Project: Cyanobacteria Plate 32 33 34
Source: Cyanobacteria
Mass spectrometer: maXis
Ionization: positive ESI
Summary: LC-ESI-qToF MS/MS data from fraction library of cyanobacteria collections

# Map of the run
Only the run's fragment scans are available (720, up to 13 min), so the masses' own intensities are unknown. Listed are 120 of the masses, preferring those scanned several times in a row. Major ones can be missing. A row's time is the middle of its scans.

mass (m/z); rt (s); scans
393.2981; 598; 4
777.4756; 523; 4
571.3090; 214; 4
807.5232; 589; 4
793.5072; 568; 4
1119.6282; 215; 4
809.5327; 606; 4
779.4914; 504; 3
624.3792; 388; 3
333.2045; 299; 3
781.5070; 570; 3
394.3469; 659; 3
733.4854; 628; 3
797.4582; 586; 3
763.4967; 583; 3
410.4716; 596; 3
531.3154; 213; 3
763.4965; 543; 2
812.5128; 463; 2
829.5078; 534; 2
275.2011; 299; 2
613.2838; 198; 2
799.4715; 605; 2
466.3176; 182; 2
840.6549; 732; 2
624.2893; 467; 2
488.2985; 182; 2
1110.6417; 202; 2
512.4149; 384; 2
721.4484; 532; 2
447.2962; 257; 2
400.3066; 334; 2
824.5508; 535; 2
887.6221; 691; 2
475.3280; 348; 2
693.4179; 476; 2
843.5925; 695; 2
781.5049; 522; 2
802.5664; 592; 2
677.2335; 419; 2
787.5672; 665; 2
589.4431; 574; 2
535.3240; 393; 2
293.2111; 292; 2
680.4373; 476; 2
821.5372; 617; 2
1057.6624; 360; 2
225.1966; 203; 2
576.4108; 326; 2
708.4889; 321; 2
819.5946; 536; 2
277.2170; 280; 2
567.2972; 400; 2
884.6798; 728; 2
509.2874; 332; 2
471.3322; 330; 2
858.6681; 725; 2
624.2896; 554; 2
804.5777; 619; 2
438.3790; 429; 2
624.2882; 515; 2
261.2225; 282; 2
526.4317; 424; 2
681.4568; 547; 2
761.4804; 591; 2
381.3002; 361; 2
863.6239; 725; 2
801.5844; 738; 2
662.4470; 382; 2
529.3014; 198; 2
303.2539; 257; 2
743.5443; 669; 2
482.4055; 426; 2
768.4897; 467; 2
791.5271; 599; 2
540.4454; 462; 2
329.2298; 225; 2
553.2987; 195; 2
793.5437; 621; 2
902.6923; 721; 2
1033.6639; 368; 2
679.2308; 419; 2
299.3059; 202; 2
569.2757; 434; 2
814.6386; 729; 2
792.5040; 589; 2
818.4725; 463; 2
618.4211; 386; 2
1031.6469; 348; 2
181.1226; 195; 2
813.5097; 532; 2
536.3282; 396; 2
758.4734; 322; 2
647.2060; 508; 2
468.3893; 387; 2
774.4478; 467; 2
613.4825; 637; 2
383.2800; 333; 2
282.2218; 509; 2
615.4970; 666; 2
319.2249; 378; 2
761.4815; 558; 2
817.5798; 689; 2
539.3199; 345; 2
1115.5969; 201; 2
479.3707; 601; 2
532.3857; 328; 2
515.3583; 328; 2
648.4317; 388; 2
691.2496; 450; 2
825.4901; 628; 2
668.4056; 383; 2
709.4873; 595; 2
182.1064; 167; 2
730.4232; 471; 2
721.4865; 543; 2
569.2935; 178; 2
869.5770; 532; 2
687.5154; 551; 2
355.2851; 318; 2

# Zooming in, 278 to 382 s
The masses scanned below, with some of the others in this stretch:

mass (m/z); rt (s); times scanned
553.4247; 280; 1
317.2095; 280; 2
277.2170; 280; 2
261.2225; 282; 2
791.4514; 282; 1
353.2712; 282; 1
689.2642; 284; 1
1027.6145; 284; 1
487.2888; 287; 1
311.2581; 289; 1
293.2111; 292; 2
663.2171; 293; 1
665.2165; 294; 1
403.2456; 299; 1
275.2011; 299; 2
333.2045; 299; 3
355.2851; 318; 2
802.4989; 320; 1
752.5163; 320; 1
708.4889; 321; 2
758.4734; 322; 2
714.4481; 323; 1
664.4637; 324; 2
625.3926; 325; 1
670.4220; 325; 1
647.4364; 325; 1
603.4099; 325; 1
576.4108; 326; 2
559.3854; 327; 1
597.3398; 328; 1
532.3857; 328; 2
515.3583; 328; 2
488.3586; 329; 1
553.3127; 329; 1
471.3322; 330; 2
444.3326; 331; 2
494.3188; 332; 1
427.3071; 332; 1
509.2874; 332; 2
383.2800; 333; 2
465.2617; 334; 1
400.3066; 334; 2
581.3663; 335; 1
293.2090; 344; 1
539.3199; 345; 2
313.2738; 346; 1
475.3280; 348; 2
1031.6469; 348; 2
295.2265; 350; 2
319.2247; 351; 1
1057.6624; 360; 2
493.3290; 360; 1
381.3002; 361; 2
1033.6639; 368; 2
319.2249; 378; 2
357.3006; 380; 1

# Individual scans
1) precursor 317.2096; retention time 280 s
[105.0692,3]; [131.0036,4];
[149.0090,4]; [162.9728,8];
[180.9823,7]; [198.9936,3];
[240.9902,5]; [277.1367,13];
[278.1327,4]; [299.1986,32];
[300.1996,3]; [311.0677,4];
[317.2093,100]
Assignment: Best ion formula, uncertain: C18H30NaO3+.

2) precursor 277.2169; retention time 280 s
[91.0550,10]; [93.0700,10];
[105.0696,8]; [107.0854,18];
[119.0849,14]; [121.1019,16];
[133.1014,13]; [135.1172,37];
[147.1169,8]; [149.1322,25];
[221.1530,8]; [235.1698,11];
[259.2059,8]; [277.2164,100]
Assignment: Ion formula C18H29O2+; adduct and structure open. Estimated probability 1.00.
Peaks: m/z 91.0550 C7H7+ loss of C11H22O2; m/z 93.0700 C7H9+ loss of C11H20O2; m/z 105.0696 C8H9+ loss of C10H20O2; m/z 107.0854 C8H11+ loss of C10H18O2; m/z 119.0849 C9H11+ loss of C9H18O2; m/z 121.1019 C9H13+ loss of C9H16O2; m/z 133.1014 C10H13+ loss of C8H16O2; m/z 135.1172 C10H15+ loss of C8H14O2; m/z 147.1169 C11H15+ loss of C7H14O2; m/z 149.1322 C11H17+ loss of C7H12O2; m/z 221.1530 C14H21O2+ loss of C4H8; m/z 235.1698 C15H23O2+ loss of C3H6; m/z 259.2059 C18H27O+ loss of H2O; m/z 277.2164 precursor

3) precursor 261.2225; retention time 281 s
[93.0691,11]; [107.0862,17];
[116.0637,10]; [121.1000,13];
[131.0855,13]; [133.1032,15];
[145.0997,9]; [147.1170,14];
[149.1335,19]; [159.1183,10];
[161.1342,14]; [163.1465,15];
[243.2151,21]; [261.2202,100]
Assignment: Best ion formula, uncertain: C18H29O+. May be an in-source fragment.

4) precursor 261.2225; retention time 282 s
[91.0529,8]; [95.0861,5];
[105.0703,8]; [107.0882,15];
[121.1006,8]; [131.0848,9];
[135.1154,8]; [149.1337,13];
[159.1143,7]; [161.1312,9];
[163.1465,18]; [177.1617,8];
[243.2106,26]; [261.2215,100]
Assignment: Best ion formula, uncertain: C18H29O+. May be an in-source fragment.

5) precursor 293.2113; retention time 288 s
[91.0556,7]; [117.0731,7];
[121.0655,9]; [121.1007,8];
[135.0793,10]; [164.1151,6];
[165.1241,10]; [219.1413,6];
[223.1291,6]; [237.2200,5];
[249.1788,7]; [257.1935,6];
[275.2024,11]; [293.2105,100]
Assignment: Best ion formula, uncertain: C18H29O3+.

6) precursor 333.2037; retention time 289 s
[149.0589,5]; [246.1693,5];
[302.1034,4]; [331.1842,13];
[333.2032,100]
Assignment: Ion formula C18H30NaO4+; adduct and structure open. This scan alone may not settle the call.

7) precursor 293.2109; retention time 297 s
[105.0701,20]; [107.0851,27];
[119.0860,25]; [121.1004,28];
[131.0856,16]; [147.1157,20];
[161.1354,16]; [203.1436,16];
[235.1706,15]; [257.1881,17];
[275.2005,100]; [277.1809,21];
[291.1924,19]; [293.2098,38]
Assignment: Ion formula C18H29O3+; adduct and structure open. Estimated probability 0.99.
Peaks: m/z 105.0701 C8H9+ loss of C10H20O3; m/z 107.0851 C8H11+ loss of C10H18O3; m/z 119.0860 C9H11+ loss of C9H18O3; m/z 121.1004 C9H13+ loss of C9H16O3; m/z 131.0856 C10H11+ loss of C8H18O3; m/z 147.1157 C11H15+ loss of C7H14O3; m/z 203.1436 C14H19O+ loss of C4H10O2; m/z 235.1706 C15H23O2+ loss of C3H6O; m/z 257.1881 C18H25O+ loss of 2 H2O; m/z 275.2005 C18H27O2+ loss of H2O; m/z 277.1809 C17H25O3+ loss of CH4; m/z 293.2098 precursor

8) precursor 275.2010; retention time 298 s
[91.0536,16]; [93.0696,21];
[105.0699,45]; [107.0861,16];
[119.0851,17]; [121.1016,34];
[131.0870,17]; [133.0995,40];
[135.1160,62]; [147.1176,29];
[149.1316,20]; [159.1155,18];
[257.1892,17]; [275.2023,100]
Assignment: Ion formula C18H27O2+; adduct and structure open. Estimated probability 1.00.
Peaks: m/z 91.0536 C7H7+ loss of C11H20O2; m/z 93.0696 C7H9+ loss of C11H18O2; m/z 105.0699 C8H9+ loss of C10H18O2; m/z 107.0861 C8H11+ loss of C10H16O2; m/z 119.0851 C9H11+ loss of C9H16O2; m/z 121.1016 C9H13+ loss of C9H14O2; m/z 135.1160 C10H15+ loss of C8H12O2; m/z 147.1176 C11H15+ loss of C7H12O2; m/z 149.1316 C11H17+ loss of C7H10O2; m/z 257.1892 C18H25O+ loss of H2O; m/z 275.2023 precursor

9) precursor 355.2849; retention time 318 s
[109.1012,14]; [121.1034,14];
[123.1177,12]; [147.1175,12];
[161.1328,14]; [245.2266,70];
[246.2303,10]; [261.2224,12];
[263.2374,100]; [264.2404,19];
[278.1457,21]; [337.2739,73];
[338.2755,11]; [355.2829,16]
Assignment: Ion formula C21H39O4+; adduct and structure open. Estimated probability 1.00.
Peaks: m/z 109.1012 C8H13+; m/z 123.1177 C9H15+; m/z 147.1175 C11H15+; m/z 161.1328 C12H17+; m/z 245.2266 C18H29+; m/z 261.2224 C18H29O+; m/z 263.2374 C18H31O+ loss of C3H8O3; m/z 337.2739 C21H37O3+ loss of H2O; m/z 355.2829 precursor

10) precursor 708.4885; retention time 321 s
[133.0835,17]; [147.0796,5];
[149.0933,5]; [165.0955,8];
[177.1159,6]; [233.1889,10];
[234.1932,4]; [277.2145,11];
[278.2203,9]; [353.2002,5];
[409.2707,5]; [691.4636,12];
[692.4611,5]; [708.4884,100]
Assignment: Ion formula C36H70NO12+; adduct and structure open. Estimated probability 0.98.
Peaks: m/z 147.0796 C10H11O+; m/z 177.1159 C11H15NO+•; m/z 233.1889 C16H25O+; m/z 277.2145 C18H29O2+; m/z 353.2002 C22H27NO3+•; m/z 691.4636 C36H67O12+ loss of NH3; m/z 692.4611 C35H66NO12+ loss of CH4; m/z 708.4884 precursor

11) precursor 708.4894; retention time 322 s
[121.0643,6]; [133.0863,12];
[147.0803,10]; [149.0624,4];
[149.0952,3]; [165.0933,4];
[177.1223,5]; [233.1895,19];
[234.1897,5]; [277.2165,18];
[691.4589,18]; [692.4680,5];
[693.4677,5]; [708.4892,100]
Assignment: Ion formula C36H70NO12+; adduct and structure open. Estimated probability 0.98.
Peaks: m/z 121.0643 C8H9O+; m/z 133.0863 C6H13O3+; m/z 147.0803 C10H11O+; m/z 149.0952 C10H13O+; m/z 233.1895 C16H25O+; m/z 277.2165 C18H29O2+; m/z 691.4589 C36H67O12+ loss of NH3; m/z 708.4892 precursor

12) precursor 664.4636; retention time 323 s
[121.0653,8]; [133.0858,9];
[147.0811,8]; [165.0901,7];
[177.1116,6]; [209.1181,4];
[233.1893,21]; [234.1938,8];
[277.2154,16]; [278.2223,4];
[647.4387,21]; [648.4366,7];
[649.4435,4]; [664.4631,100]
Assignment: [M+NH4]+ of C34H62O11; best candidate, uncertain: Oxtoxynol-10, CC(C)(C)CC(C)(C)c1ccc(OCCOCCOCCOCCOCCOCCOCCOCCOCCOCCO)cc1. Estimated probability 0.58.
Candidates for C34H62O11 [M+NH4]+, with the chance of each: Oxtoxynol-10, CC(C)(C)CC(C)(C)c1ccc(OCCOCCOCCOCCOCCOCCOCCOCCOCCOCCO)cc1 (0.58); CCCCCCCCc1ccc(OCCOCCOCCOCCOCCOCCOCCOCCOCCOCCO)cc1 (0.10); CCCCCC(C)(C)c1ccc(OCCOCCOCCOCCOCCOCCOCCOCCOCCOCCO)cc1 (0.04); something else (0.28)
Peaks: m/z 121.0653 C8H9O+; m/z 133.0858 C6H13O3+; m/z 147.0811 C10H11O+; m/z 165.0901 C10H13O2+; m/z 177.1116 C8H17O4+; m/z 209.1181 C12H17O3+; m/z 233.1893 C16H25O+; m/z 277.2154 C18H29O2+; m/z 278.2223 C18H30O2+•; m/z 647.4387 C34H63O11+ loss of NH3; m/z 664.4631 precursor

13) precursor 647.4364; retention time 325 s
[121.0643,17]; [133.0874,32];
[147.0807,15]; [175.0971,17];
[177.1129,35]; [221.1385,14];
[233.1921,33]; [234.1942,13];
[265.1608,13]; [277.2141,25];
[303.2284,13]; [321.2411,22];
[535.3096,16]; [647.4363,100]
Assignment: Comes out with scan 12, and the two masses fit one molecule, C34H62O11, as [M+NH4]+ there and [M+H]+ here. Tentatively Oxtoxynol-10, CC(C)(C)CC(C)(C)c1ccc(OCCOCCOCCOCCOCCOCCOCCOCCOCCOCCO)cc1 or a related isomer (C34H62O11, [M+H]+). Estimated probability 0.52.
Candidates for C34H62O11 [M+H]+, with the chance of each: Oxtoxynol-10, CC(C)(C)CC(C)(C)c1ccc(OCCOCCOCCOCCOCCOCCOCCOCCOCCOCCO)cc1 (0.36); CCCCCC(C)(C)c1ccc(OCCOCCOCCOCCOCCOCCOCCOCCOCCOCCO)cc1 (0.06); CCCCCCCCc1ccc(OCCOCCOCCOCCOCCOCCOCCOCCOCCOCCO)cc1 (0.03); something else (0.55)
Peaks: m/z 121.0643 C8H9O+; m/z 147.0807 C10H11O+; m/z 175.0971 C8H15O4+; m/z 177.1129 C8H17O4+; m/z 221.1385 C10H21O5+; m/z 321.2411 C20H33O3+; m/z 535.3096 C26H47O11+ loss of C8H16; m/z 647.4363 precursor

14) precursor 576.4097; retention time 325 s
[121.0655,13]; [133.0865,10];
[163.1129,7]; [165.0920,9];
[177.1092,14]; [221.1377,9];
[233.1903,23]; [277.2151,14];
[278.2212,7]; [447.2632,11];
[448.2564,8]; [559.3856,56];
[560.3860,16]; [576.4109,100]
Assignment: Likely Anapoe-X-114, CC(C)(C)CC(C)(C)c1ccc(OCCOCCOCCOCCOCCOCCOCCOCCO)cc1 (C30H54O9, [M+NH4]+). Estimated probability 0.73. Likely class: Benzene and substituted derivatives.
Candidates for C30H54O9 [M+NH4]+, with the chance of each: Anapoe-X-114, CC(C)(C)CC(C)(C)c1ccc(OCCOCCOCCOCCOCCOCCOCCOCCO)cc1 (0.73); CCCCCCCCc1ccc(OCCOCCOCCOCCOCCOCCOCCOCCO)cc1 (0.04); something else (0.23)
Peaks: m/z 121.0655 C8H9O+; m/z 133.0865 C6H13O3+; m/z 165.0920 C10H13O2+; m/z 221.1377 C10H21O5+; m/z 233.1903 C16H25O+; m/z 277.2151 C18H29O2+; m/z 448.2564 C21H38NO9+ loss of C9H20; m/z 559.3856 C30H55O9+ loss of NH3; m/z 576.4109 precursor

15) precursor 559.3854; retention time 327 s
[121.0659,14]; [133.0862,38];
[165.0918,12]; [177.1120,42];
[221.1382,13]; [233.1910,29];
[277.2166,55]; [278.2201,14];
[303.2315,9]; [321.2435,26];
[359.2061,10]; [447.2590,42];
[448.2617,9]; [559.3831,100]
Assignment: Comes out with scan 14, and together they fit one molecule, C30H54O9, as [M+NH4]+ there and [M+H]+ here. The ion is then C30H55O9+.
Candidates for C30H54O9 [M+H]+, with the chance of each: Anapoe-X-114, CC(C)(C)CC(C)(C)c1ccc(OCCOCCOCCOCCOCCOCCOCCOCCO)cc1 (0.46); something else (0.54)
Peaks: m/z 133.0862 C6H13O3+; m/z 165.0918 C10H13O2+; m/z 177.1120 C8H17O4+; m/z 221.1382 C10H21O5+; m/z 233.1910 C16H25O+; m/z 277.2166 C18H29O2+; m/z 303.2315 C20H31O2+; m/z 321.2435 C20H33O3+; m/z 359.2061 C18H31O7+; m/z 447.2590 C22H39O9+ loss of C8H16; m/z 559.3831 precursor

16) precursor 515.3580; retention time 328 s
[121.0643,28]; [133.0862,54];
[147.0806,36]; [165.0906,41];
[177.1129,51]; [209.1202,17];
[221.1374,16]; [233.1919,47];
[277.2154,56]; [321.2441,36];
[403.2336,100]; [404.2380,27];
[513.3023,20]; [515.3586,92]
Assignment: [M+H]+ of C28H50O8; best candidate, uncertain: CC(C)(C)CC(C)(C)c1ccc(OCCOCCOCCOCCOCCOCCOCCO)cc1. Estimated probability 0.62.
Candidates for C28H50O8 [M+H]+, with the chance of each: CC(C)(C)CC(C)(C)c1ccc(OCCOCCOCCOCCOCCOCCOCCO)cc1 (0.62); something else (0.38)
Peaks: m/z 121.0643 C8H9O+; m/z 147.0806 C10H11O+; m/z 165.0906 C10H13O2+; m/z 277.2154 C18H29O2+; m/z 321.2441 C20H33O3+ loss of C8H18O5; m/z 403.2336 C20H35O8+ loss of C8H16; m/z 515.3586 precursor

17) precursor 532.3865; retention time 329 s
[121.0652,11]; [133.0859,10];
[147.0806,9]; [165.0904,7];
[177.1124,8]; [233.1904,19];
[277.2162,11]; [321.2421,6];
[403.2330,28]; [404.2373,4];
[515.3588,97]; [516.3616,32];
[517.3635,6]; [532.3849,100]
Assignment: Elutes with scan 16, and together they fit one molecule, C28H50O8, as [M+H]+ there and [M+NH4]+ here. Likely CC(C)(C)CC(C)(C)c1ccc(OCCOCCOCCOCCOCCOCCOCCO)cc1 (C28H50O8, [M+NH4]+). Estimated probability 0.76.
Candidates for C28H50O8 [M+NH4]+, with the chance of each: CC(C)(C)CC(C)(C)c1ccc(OCCOCCOCCOCCOCCOCCOCCO)cc1 (0.76); CCCCCC(C)(C)c1ccc(OCCOCCOCCOCCOCCOCCOCCO)cc1 (0.04); something else (0.20)
Peaks: m/z 121.0652 C8H9O+; m/z 147.0806 C10H11O+; m/z 165.0904 C10H13O2+; m/z 233.1904 C16H25O+; m/z 277.2162 C18H29O2+; m/z 403.2330 C20H35O8+ loss of C8H19N; m/z 515.3588 C28H51O8+ loss of NH3; m/z 532.3849 precursor

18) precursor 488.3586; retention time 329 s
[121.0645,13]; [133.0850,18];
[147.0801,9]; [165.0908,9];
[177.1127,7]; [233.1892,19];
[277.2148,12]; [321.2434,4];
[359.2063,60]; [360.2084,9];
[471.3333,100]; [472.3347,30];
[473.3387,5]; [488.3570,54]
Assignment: Likely CC(C)(C)CC(C)(C)c1ccc(OCCOCCOCCOCCOCCOCCO)cc1 (C26H46O7, [M+NH4]+). Estimated probability 0.75.
Candidates for C26H46O7 [M+NH4]+, with the chance of each: CC(C)(C)CC(C)(C)c1ccc(OCCOCCOCCOCCOCCOCCO)cc1 (0.75); something else (0.25)
Peaks: m/z 121.0645 C8H9O+; m/z 147.0801 C10H11O+; m/z 165.0908 C10H13O2+; m/z 233.1892 C16H25O+; m/z 359.2063 C18H31O7+ loss of C8H19N; m/z 471.3333 C26H47O7+ loss of NH3; m/z 488.3570 precursor

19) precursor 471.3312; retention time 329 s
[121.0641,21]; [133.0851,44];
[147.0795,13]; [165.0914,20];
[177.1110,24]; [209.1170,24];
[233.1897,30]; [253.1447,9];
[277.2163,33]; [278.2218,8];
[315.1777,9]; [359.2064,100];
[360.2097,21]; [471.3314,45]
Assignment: Comes out with scan 18, and the two masses fit one molecule, C26H46O7, as [M+NH4]+ there and [M+H]+ here. [M+H]+ of C26H46O7; best candidate, uncertain: CC(C)(C)CC(C)(C)c1ccc(OCCOCCOCCOCCOCCOCCO)cc1. Estimated probability 0.59. Likely class: Benzene and substituted derivatives.
Candidates for C26H46O7 [M+H]+, with the chance of each: CC(C)(C)CC(C)(C)c1ccc(OCCOCCOCCOCCOCCOCCO)cc1 (0.59); something else (0.41)
Peaks: m/z 121.0641 C8H9O+; m/z 147.0795 C10H11O+; m/z 165.0914 C10H13O2+; m/z 209.1170 C12H17O3+; m/z 233.1897 C16H25O+; m/z 253.1447 C14H21O4+; m/z 277.2163 C18H29O2+ loss of C8H18O5; m/z 359.2064 C18H31O7+ loss of C8H16; m/z 471.3314 precursor

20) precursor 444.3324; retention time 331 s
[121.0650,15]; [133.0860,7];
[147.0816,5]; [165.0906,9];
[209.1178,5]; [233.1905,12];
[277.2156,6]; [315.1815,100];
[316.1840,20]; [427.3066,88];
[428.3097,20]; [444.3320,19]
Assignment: Likely CC(C)(C)CC(C)(C)c1ccc(OCCOCCOCCOCCOCCO)cc1 (C24H42O6, [M+NH4]+). Estimated probability 0.75.
Candidates for C24H42O6 [M+NH4]+, with the chance of each: CC(C)(C)CC(C)(C)c1ccc(OCCOCCOCCOCCOCCO)cc1 (0.75); CCCCCC(C)(C)c1ccc(OCCOCCOCCOCCOCCO)cc1 (0.05); something else (0.20)
Peaks: m/z 121.0650 C8H9O+; m/z 165.0906 C10H13O2+; m/z 209.1178 C12H17O3+; m/z 233.1905 C16H25O+; m/z 315.1815 C16H27O6+ loss of C8H19N; m/z 427.3066 C24H43O6+ loss of NH3; m/z 444.3320 precursor

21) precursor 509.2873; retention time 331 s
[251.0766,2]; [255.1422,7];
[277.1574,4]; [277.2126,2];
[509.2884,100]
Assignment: Comes out with scan 18, and the two masses fit one molecule, C26H46O7, as [M+NH4]+ there and [M+K]+ here. The ion is then C26H46KO7+.
Peaks: m/z 255.1422 C10H23O7+; m/z 509.2884 precursor

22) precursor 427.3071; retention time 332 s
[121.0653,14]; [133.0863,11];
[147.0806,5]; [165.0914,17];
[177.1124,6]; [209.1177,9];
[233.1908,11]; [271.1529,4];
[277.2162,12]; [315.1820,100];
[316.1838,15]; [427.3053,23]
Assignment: Elutes with scan 20, and together they fit one molecule, C24H42O6, as [M+NH4]+ there and [M+H]+ here. Likely CC(C)(C)CC(C)(C)c1ccc(OCCOCCOCCOCCOCCO)cc1 (C24H42O6, [M+H]+). Estimated probability 0.73.
Candidates for C24H42O6 [M+H]+, with the chance of each: CC(C)(C)CC(C)(C)c1ccc(OCCOCCOCCOCCOCCO)cc1 (0.73); something else (0.27)
Peaks: m/z 121.0653 C8H9O+; m/z 147.0806 C10H11O+; m/z 165.0914 C10H13O2+; m/z 209.1177 C12H17O3+; m/z 233.1908 C16H25O+ loss of C8H18O5; m/z 271.1529 C14H23O5+ loss of C10H20O; m/z 277.2162 C18H29O2+ loss of C6H14O4; m/z 315.1820 C16H27O6+ loss of C8H16; m/z 427.3053 precursor

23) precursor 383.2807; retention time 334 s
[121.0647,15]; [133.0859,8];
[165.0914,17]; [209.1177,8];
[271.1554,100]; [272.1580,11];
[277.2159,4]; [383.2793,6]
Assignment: [M+H]+ of C22H38O5; best candidate, uncertain: Triton X-45(n=4), CC(C)(C)CC(C)(C)c1ccc(OCCOCCOCCOCCO)cc1. Estimated probability 0.70.
Candidates for C22H38O5 [M+H]+, with the chance of each: Triton X-45(n=4), CC(C)(C)CC(C)(C)c1ccc(OCCOCCOCCOCCO)cc1 (0.70); CCCCCC(C)(C)c1ccc(OCCOCCOCCOCCO)cc1 (0.04); something else (0.26)
Peaks: m/z 121.0647 C8H9O+; m/z 165.0914 C10H13O2+; m/z 209.1177 C12H17O3+ loss of C10H22O2; m/z 271.1554 C14H23O5+ loss of C8H16; m/z 277.2159 C18H29O2+ loss of C4H10O3; m/z 383.2793 precursor

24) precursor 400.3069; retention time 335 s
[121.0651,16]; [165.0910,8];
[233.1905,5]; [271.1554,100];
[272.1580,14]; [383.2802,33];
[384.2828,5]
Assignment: Elutes with scan 23, and together they fit one molecule, C22H38O5, as [M+H]+ there and [M+NH4]+ here. [M+NH4]+ of C22H38O5; best candidate, uncertain: Triton X-45(n=4), CC(C)(C)CC(C)(C)c1ccc(OCCOCCOCCOCCO)cc1. Estimated probability 0.68. Likely class: Benzene and substituted derivatives.
Candidates for C22H38O5 [M+NH4]+, with the chance of each: Triton X-45(n=4), CC(C)(C)CC(C)(C)c1ccc(OCCOCCOCCOCCO)cc1 (0.68); CCCCCC(C)(C)c1ccc(OCCOCCOCCOCCO)cc1 (0.03); something else (0.29)
Peaks: m/z 121.0651 C8H9O+; m/z 165.0910 C10H13O2+; m/z 271.1554 C14H23O5+ loss of C8H19N; m/z 383.2802 C22H39O5+ loss of NH3

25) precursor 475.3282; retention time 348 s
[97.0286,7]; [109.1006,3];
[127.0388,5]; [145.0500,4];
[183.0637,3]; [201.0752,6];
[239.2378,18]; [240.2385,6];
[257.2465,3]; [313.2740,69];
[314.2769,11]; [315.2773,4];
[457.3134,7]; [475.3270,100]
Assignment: Best ion formula, uncertain: C25H47O8+. This scan alone may not settle the call. Estimated probability 0.55.
Peaks: m/z 97.0286 C5H5O2+; m/z 109.1006 C8H13+; m/z 127.0388 C6H7O3+; m/z 145.0500 C6H9O4+; m/z 201.0752 C9H13O5+; m/z 239.2378 C16H31O+; m/z 257.2465 C16H33O2+; m/z 313.2740 C19H37O3+ loss of C6H10O5; m/z 457.3134 C25H45O7+ loss of H2O; m/z 475.3270 precursor

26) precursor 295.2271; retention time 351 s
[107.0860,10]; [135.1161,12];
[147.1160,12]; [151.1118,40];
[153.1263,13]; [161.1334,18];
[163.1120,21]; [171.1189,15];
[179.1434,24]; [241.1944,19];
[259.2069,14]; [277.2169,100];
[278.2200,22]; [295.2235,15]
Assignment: Ion formula C18H31O3+; adduct and structure open. Estimated probability 1.00.
Peaks: m/z 107.0860 C8H11+ loss of C10H20O3; m/z 135.1161 C10H15+ loss of C8H16O3; m/z 147.1160 C11H15+ loss of C7H16O3; m/z 151.1118 C10H15O+ loss of C8H16O2; m/z 153.1263 C10H17O+ loss of C8H14O2; m/z 161.1334 C12H17+ loss of C6H14O3; m/z 163.1120 C11H15O+ loss of C7H16O2; m/z 179.1434 C12H19O+ loss of C6H12O2; m/z 241.1944 C18H25+ loss of 3 H2O; m/z 259.2069 C18H27O+ loss of 2 H2O; m/z 277.2169 C18H29O2+ loss of H2O; m/z 295.2235 precursor

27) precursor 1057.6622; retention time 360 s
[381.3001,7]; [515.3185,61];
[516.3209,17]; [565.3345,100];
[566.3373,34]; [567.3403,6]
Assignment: Best ion formula, uncertain: C53H89N10O12+. This ion alone may not settle the call. Some main peaks are unassigned, so the spectrum may be mixed.

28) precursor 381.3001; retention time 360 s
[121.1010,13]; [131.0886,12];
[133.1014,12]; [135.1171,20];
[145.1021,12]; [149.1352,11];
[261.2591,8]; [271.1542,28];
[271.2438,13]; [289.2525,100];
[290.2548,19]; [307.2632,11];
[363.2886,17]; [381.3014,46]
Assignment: C23H41O4+; most likely C23H40O4 as [M+H]+. No structure assigned. This scan alone may not settle the call. Estimated probability 0.75.
Peaks: m/z 121.1010 C9H13+; m/z 133.1014 C10H13+; m/z 135.1171 C10H15+; m/z 145.1021 C11H13+; m/z 261.2591 C19H33+ loss of C4H8O4; m/z 289.2525 C20H33O+ loss of C3H8O3; m/z 307.2632 C20H35O2+ loss of C3H6O2; m/z 363.2886 C23H39O3+ loss of H2O; m/z 381.3014 precursor

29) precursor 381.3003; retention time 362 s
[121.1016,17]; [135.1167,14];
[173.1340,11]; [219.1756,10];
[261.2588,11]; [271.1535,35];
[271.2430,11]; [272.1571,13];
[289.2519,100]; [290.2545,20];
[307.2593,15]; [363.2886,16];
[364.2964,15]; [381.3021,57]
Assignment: C23H41O4+; most likely C23H40O4 as [M+H]+. No structure assigned. Estimated probability 0.81.
Peaks: m/z 121.1016 C9H13+; m/z 135.1167 C10H15+; m/z 219.1756 C15H23O+ loss of C8H18O3; m/z 261.2588 C19H33+ loss of C4H8O4; m/z 271.2430 C20H31+; m/z 289.2519 C20H33O+ loss of C3H8O3; m/z 363.2886 C23H39O3+ loss of H2O; m/z 364.2964 C23H40O3+•; m/z 381.3021 precursor

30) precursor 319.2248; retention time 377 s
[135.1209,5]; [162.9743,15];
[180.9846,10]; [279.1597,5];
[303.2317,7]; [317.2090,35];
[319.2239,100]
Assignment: Best ion formula, uncertain: C18H32NaO3+.

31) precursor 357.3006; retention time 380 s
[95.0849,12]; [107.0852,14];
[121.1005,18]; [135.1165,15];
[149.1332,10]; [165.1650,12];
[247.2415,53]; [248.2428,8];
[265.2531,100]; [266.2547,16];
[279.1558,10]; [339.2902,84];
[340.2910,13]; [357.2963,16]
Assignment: Level 3: C21H40O4 | [M+H]+ | MG 18:1 or isomer.
Peaks: m/z 95.0849 C7H11+; m/z 107.0852 C8H11+; m/z 121.1005 C9H13+; m/z 135.1165 C10H15+; m/z 149.1332 C11H17+; m/z 247.2415 C18H31+; m/z 265.2531 C18H33O+ loss of C3H8O3; m/z 339.2902 C21H39O3+ loss of H2O; m/z 357.2963 precursor

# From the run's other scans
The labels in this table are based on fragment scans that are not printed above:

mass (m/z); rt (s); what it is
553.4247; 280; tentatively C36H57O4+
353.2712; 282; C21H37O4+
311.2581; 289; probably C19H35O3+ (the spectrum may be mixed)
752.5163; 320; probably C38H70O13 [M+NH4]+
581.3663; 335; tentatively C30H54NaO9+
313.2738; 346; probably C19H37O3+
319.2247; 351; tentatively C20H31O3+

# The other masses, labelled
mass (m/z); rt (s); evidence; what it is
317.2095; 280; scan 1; tentatively C18H30NaO3+
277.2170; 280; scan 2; C18H29O2+
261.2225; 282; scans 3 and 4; tentatively C18H29O+
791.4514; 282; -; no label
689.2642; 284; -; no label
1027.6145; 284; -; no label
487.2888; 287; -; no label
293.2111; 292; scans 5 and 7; tentatively C18H29O3+
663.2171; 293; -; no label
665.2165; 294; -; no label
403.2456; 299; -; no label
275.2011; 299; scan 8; C18H27O2+
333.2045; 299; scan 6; probably C18H30NaO4+
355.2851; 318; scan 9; C21H39O4+
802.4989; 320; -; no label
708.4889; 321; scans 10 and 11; C36H70NO12+
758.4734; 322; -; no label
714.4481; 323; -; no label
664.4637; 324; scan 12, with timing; probably [M+NH4]+ of the molecule that gives 647.4364 (tentatively Oxtoxynol-10 or an isomer), usually a lab contaminant
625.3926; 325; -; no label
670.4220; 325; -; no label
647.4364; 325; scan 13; tentatively Oxtoxynol-10 or an isomer, C34H62O11 [M+H]+, usually a lab contaminant
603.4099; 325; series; probably a PEG-type polymer or detergent, one of a series with steps of C2H4O
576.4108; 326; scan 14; likely Anapoe-X-114, C30H54O9 [M+NH4]+, usually a lab contaminant
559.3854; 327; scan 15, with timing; probably [M+H]+ of the molecule that gives 576.4108 (likely Anapoe-X-114), usually a lab contaminant
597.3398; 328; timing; probably [M+K]+ of the molecule that gives 576.4108 (likely Anapoe-X-114), usually a lab contaminant
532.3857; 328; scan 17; likely CC(C)(C)CC(C)(C)c1ccc(OCCOCCOCCOCCOCCOCCOCCO)cc1, C28H50O8 [M+NH4]+, usually a lab contaminant
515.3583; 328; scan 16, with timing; probably [M+H]+ of the molecule that gives 532.3857 (C28H50O8), usually a lab contaminant
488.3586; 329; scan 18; likely CC(C)(C)CC(C)(C)c1ccc(OCCOCCOCCOCCOCCOCCO)cc1, C26H46O7 [M+NH4]+, usually a lab contaminant
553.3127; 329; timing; probably [M+K]+ of the molecule that gives 532.3857 (C28H50O8), usually a lab contaminant
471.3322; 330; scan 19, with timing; probably [M+H]+ of the molecule that gives 488.3586 (C26H46O7), usually a lab contaminant
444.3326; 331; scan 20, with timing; probably [M+NH4]+ of the molecule that gives 427.3071 (likely CC(C)(C)CC(C)(C)c1ccc(OCCOCCOCCOCCOCCO)cc1), usually a lab contaminant
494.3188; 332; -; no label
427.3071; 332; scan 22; likely CC(C)(C)CC(C)(C)c1ccc(OCCOCCOCCOCCOCCO)cc1, C24H42O6 [M+H]+, usually a lab contaminant
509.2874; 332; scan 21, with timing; probably [M+K]+ of the molecule that gives 488.3586 (C26H46O7), usually a lab contaminant
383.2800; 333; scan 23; tentatively Triton X-45(n=4), C22H38O5 [M+H]+, usually a lab contaminant
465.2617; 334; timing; probably [M+K]+ of the molecule that gives 427.3071 (likely CC(C)(C)CC(C)(C)c1ccc(OCCOCCOCCOCCOCCO)cc1), usually a lab contaminant
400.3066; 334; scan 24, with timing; probably [M+NH4]+ of the molecule that gives 383.2800 (tentatively Triton X-45(n=4)), usually a lab contaminant
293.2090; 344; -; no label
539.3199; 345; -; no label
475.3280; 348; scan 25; tentatively C25H47O8+
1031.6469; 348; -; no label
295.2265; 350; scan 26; C18H31O3+
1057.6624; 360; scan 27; tentatively C53H89N10O12+ (the spectrum may be mixed)
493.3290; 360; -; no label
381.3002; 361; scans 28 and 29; probably C23H40O4 [M+H]+
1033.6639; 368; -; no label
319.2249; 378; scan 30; tentatively C18H32NaO3+
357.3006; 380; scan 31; tentatively MG 18:1 or an isomer, C21H40O4 [M+H]+

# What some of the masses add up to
- At 325 s, 2 masses probably come from one molecule, tentatively Oxtoxynol-10 or an isomer (C34H62O11), usually a lab contaminant: 647.4364 [M+H]+ and 664.4637 [M+NH4]+.
- At 326 s, 3 masses probably come from one molecule, likely Anapoe-X-114 (C30H54O9), usually a lab contaminant: 576.4108 [M+NH4]+, 559.3854 [M+H]+ and 597.3398 [M+K]+.
- At 328 s, 3 masses probably come from one molecule, likely CC(C)(C)CC(C)(C)c1ccc(OCCOCCOCCOCCOCCOCCOCCO)cc1 (C28H50O8), usually a lab contaminant: 532.3857 [M+NH4]+, 515.3583 [M+H]+ and 553.3127 [M+K]+.
- At 329 s, 3 masses probably come from one molecule, likely CC(C)(C)CC(C)(C)c1ccc(OCCOCCOCCOCCOCCOCCO)cc1 (C26H46O7), usually a lab contaminant: 488.3586 [M+NH4]+, 471.3322 [M+H]+ and 509.2874 [M+K]+.
- At 332 s, 3 masses probably come from one molecule, likely CC(C)(C)CC(C)(C)c1ccc(OCCOCCOCCOCCOCCO)cc1 (C24H42O6), usually a lab contaminant: 427.3071 [M+H]+, 444.3326 [M+NH4]+ and 465.2617 [M+K]+.
- At 333 s, 2 masses probably come from one molecule, tentatively Triton X-45(n=4) (C22H38O5), usually a lab contaminant: 383.2800 [M+H]+ and 400.3066 [M+NH4]+.